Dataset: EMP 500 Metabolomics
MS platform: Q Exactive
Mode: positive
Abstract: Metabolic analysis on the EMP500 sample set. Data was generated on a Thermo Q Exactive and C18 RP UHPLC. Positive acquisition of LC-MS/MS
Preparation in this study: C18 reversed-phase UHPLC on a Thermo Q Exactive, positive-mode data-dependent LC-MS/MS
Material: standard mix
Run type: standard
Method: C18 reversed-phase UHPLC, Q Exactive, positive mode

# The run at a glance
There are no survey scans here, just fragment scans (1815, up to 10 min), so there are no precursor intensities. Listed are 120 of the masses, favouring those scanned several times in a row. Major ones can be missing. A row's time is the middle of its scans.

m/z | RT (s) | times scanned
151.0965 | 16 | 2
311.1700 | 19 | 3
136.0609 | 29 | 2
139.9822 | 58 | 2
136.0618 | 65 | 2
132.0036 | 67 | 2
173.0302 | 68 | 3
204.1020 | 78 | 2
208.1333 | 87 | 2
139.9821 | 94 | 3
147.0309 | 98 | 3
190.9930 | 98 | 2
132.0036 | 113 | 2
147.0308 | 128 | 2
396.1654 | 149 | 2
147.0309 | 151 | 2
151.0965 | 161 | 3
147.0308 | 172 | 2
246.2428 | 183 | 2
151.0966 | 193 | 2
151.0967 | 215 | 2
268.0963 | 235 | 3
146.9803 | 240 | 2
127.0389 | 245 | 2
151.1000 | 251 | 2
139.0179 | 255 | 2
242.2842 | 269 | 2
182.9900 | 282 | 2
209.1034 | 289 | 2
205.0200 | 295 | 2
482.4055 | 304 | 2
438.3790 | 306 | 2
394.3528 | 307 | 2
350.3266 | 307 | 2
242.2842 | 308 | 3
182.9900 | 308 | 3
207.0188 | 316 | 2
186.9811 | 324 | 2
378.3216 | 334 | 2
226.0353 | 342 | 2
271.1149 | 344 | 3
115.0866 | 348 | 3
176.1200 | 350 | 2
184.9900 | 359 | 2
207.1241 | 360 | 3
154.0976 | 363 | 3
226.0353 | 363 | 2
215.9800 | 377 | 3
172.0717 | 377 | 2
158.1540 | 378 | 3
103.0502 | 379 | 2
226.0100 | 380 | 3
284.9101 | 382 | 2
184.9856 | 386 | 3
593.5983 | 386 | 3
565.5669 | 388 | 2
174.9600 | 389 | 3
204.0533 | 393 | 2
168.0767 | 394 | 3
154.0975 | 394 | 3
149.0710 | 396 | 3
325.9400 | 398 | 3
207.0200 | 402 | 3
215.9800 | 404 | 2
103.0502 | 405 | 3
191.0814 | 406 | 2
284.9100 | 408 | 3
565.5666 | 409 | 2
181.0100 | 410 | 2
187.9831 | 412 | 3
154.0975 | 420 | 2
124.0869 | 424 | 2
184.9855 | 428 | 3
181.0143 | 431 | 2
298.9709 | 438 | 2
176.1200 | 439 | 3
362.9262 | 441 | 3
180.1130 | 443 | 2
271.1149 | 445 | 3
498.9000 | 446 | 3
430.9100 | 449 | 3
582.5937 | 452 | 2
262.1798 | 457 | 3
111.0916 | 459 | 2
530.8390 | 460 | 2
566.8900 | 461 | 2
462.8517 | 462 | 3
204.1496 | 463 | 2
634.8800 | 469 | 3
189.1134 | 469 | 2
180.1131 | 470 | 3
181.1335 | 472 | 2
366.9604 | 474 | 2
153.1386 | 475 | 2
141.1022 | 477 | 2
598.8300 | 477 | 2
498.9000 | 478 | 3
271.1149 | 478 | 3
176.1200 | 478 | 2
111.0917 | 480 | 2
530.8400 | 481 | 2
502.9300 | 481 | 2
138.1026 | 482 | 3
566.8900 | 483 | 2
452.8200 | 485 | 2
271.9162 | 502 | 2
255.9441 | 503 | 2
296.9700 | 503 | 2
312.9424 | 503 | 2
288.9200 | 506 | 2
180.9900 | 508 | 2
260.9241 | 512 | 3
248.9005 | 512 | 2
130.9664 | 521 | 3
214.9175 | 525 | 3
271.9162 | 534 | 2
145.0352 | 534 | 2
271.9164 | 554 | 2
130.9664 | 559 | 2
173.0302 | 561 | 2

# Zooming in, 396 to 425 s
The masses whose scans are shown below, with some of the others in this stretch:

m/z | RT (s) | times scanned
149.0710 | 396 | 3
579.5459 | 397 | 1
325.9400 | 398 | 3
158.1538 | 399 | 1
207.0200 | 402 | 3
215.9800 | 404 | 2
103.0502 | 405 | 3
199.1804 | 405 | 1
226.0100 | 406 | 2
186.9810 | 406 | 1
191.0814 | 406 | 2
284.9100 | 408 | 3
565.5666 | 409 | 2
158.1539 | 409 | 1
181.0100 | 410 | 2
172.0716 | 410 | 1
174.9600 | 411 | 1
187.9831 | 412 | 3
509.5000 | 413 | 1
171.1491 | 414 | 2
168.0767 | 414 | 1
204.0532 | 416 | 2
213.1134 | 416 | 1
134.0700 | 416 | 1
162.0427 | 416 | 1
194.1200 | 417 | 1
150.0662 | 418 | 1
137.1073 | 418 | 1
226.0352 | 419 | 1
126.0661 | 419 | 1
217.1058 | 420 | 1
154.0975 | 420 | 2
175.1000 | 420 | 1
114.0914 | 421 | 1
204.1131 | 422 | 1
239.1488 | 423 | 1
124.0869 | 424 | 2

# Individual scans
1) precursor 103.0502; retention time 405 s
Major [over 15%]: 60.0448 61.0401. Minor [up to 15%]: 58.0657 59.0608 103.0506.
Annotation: [M+H]+ of C3H6N2O2, probably Acetylurea, CC(=O)NC(N)=O.
Assigned peaks: 103.0506 C3H7N2O2+ (precursor); 60.0448 C2H6NO+ (HNCO lost); 59.0608 C2H7N2+ (CO2 lost)
Candidates for C3H6N2O2 [M+H]+, with the chance of each: Acetylurea, CC(=O)NC(N)=O: 80%; other: 20%

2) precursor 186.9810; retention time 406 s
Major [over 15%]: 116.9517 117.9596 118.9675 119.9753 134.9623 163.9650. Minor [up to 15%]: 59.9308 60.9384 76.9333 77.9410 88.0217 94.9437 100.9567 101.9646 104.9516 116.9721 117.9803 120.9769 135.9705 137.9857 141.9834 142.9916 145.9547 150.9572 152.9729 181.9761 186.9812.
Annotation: Reads as inorganic or metal-containing ion.

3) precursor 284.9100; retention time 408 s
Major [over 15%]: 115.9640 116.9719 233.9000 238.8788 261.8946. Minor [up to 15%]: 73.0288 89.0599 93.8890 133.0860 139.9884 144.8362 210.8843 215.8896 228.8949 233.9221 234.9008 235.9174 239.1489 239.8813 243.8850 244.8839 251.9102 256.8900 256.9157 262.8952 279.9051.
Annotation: Reads as inorganic or metal-containing ion.

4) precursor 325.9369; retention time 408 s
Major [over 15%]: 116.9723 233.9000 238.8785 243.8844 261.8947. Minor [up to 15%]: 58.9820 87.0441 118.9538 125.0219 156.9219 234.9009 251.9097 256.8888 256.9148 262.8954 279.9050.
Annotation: Reads as inorganic or metal-containing ion.

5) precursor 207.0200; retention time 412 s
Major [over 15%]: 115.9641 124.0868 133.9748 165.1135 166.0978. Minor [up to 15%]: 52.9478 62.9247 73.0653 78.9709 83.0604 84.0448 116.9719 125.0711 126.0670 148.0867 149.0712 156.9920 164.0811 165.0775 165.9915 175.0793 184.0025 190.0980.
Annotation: No confident match or formula.

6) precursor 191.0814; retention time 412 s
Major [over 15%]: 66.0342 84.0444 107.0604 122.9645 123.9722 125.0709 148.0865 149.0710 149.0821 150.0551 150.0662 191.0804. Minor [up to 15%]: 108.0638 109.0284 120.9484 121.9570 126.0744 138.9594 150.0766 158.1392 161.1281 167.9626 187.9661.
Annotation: Neutral losses: C2H2O to 149.0710. Candidate ion formulas, none certain: C10H11N2O2+, score 0.63. The first would be C10H10N2O2 as [M+H]+. Under C10H11N2O2+: fragment formulas: 150.0551 C8H8NO2+, 149.0710 C8H9N2O+, 125.0709 C6H9N2O+, 107.0604 C6H7N2+, 84.0444 C4H6NO+, 66.0342 C4H4N+.

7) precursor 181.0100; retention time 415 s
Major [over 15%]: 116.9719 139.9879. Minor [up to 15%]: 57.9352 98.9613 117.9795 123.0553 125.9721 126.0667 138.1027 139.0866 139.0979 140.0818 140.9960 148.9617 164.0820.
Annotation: Reads as inorganic or metal-containing ion. This scan alone may not settle the call.

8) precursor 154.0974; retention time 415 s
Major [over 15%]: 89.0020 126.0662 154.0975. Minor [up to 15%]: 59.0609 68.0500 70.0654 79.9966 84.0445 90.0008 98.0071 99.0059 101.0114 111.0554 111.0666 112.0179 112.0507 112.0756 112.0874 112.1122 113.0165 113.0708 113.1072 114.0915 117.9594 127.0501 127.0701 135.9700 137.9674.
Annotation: C7H12N3O+; most likely C7H11N3O as [M+H]+. No structure assigned.
Assigned peaks: 154.0975 C7H12N3O+ (precursor); 126.0662 C5H8N3O+ (C2H4 lost); 113.0708 C5H9N2O+ (C2H3N lost); 112.0507 C4H6N3O+ (C3H6 lost); 70.0654 C4H8N+ (C3H4N2O lost)

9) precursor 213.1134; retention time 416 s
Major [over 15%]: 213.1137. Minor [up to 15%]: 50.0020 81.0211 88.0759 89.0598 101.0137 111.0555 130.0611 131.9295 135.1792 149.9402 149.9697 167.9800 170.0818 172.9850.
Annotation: Reads as inorganic or metal-containing ion. This scan alone may not settle the call.

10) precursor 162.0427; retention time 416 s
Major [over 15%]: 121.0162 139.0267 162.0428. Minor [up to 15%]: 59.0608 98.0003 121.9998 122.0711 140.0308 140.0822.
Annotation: Composition C6H9KN3+; not identified further. Another ion of the same compound would help confirm this.

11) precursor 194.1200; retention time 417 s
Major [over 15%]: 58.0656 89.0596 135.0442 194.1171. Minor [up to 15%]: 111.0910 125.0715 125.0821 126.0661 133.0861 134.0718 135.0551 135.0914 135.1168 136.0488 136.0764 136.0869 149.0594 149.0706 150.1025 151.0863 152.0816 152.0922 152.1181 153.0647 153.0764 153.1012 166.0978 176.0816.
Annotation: C11H16NO2+; most likely C11H15NO2 as [M+H]+. No structure assigned.
Assigned peaks: 194.1171 C11H16NO2+ (precursor); 135.1168 C10H15+ (CHNO2 lost); 135.0442 C8H7O2+ (C3H9N lost); 58.0656 C3H8N+

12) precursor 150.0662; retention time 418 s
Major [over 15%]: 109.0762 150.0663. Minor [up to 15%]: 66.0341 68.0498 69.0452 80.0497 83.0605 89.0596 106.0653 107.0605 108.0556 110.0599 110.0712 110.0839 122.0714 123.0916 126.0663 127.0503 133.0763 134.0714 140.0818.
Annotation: Tentative composition C7H8N3O+.

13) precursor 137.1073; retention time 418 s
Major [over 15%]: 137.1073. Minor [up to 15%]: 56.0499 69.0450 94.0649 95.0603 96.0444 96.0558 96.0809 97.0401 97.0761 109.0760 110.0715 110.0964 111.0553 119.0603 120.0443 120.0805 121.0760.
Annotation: Composition C8H13N2+; not identified further.
Assigned peaks: 137.1073 C8H13N2+ (precursor); 121.0760 C7H9N2+ (CH4 lost); 120.0805 C8H10N+ (NH3 lost); 110.0964 C7H12N+ (HCN lost); 109.0760 C6H9N2+ (C2H4 lost); 97.0761 C5H9N2+ (C3H4 lost); 96.0809 C6H10N+ (C2H3N lost); 95.0603 C5H7N2+ (C3H6 lost); 94.0649 C6H8N+ (C2H5N lost); 69.0450 C3H5N2+ (C5H8 lost); 56.0499 C3H6N+ (C5H7N lost)

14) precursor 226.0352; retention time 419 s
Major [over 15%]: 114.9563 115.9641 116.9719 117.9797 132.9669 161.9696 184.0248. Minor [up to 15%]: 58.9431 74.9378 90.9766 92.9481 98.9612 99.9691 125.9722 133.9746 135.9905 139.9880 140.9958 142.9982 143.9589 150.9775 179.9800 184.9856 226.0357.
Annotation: Reads as inorganic or metal-containing ion. This scan alone may not settle the call.

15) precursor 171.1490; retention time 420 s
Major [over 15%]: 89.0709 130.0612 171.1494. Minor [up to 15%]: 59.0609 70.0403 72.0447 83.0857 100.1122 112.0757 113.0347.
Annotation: C9H19N2O+; most likely C9H18N2O as [M+H]+. No structure assigned. Much of the strong signal is not assigned to this ion.

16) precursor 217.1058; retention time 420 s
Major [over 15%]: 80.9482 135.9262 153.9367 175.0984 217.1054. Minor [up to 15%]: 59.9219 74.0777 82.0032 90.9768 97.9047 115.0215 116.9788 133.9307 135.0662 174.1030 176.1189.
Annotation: Reads as inorganic or metal-containing ion.

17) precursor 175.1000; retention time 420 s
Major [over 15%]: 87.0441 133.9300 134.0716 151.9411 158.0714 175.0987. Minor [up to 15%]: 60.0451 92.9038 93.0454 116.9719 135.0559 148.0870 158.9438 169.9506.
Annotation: Unknown.

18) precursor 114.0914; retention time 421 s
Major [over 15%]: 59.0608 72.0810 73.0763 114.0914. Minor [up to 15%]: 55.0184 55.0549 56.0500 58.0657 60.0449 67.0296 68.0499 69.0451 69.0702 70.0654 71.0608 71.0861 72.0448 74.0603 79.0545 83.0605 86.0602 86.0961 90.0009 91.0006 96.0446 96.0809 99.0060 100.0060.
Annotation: C6H12NO+; most likely C6H11NO as [M+H]+. No structure assigned.

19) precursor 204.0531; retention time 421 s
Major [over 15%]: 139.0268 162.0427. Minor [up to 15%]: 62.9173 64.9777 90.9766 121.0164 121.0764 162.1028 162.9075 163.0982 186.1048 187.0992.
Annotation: C8H11KN3O+; most likely C8H11N3O as [M+K]+. No structure assigned. Class: Organonitrogen compounds. Another ion of the same compound would help confirm this.
Assigned peaks: 162.0427 C6H9KN3+ (C2H2O lost); 139.0268 C4H8KN2O+ (C4H3N lost); 121.0764 C7H9N2+ (CH2KNO lost); 121.0164 C4H6KN2+ (C4H5NO lost)

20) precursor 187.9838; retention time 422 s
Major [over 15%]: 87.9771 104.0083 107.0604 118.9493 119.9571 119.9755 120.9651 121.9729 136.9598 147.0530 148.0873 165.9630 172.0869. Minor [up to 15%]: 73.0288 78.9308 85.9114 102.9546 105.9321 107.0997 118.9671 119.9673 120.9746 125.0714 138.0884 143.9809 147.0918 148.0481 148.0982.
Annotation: Reads as inorganic or metal-containing ion.

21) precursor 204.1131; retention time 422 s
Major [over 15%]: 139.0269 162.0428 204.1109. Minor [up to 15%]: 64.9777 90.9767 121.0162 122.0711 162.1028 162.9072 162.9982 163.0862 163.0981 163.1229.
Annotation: Tentative composition C11H14N3O+. This spectrum alone may not be enough to confirm it. Much of the strong signal is not assigned to this ion.

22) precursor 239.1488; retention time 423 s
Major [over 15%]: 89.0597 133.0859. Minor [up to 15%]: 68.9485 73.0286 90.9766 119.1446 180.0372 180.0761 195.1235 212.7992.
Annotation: [M+H]+ of C10H22O6, probably pentaethylene glycol, OCCOCCOCCOCCOCCO.
Assigned peaks: 195.1235 C8H19O5+ (C2H4O lost); 133.0859 C6H13O3+; 89.0597 C4H9O2+; 73.0286 C3H5O2+
Candidates for C10H22O6 [M+H]+, with the chance of each: pentaethylene glycol, OCCOCCOCCOCCOCCO: 85%; other: 15%

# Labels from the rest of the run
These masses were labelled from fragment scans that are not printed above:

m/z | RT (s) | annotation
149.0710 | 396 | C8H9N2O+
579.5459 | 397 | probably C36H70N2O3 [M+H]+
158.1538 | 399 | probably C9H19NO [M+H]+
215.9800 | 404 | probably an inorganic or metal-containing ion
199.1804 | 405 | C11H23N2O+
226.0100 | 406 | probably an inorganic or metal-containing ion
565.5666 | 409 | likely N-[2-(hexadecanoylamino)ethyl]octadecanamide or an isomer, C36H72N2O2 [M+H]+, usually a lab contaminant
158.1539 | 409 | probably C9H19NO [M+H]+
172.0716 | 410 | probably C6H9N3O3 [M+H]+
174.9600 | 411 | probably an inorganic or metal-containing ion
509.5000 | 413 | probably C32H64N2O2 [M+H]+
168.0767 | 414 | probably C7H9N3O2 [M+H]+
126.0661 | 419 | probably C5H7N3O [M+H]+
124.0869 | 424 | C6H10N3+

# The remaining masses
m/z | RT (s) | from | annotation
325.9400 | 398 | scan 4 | probably an inorganic or metal-containing ion
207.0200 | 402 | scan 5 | unlabelled
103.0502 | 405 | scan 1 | likely Acetylurea, C3H6N2O2 [M+H]+
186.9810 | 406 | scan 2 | probably an inorganic or metal-containing ion
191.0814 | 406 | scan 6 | unlabelled
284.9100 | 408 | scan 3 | probably an inorganic or metal-containing ion
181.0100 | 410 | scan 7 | probably an inorganic or metal-containing ion
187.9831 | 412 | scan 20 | probably an inorganic or metal-containing ion
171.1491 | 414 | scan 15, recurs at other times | probably C9H18N2O [M+H]+ (the spectrum may be mixed) (perhaps background, or a peak's tail)
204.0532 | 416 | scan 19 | probably C8H11N3O [M+K]+
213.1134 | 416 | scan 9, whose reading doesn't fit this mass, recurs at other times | unlabelled (perhaps background, or a peak's tail)
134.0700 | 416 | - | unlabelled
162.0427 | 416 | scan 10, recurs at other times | probably C6H9KN3+ (perhaps background, or a peak's tail)
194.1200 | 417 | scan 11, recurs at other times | probably C11H15NO2 [M+H]+ (perhaps background, or a peak's tail)
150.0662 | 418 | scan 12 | tentatively C7H8N3O+
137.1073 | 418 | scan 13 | C8H13N2+
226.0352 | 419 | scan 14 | probably an inorganic or metal-containing ion
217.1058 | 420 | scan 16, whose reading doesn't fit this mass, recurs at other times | unlabelled (perhaps background, or a peak's tail)
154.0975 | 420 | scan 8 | probably C7H11N3O [M+H]+
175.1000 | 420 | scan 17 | unlabelled
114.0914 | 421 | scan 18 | probably C6H11NO [M+H]+
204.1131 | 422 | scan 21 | tentatively C11H14N3O+ (the spectrum may be mixed)
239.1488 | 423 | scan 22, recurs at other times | likely pentaethylene glycol, C10H22O6 [M+H]+, usually a lab contaminant (perhaps background, or a peak's tail)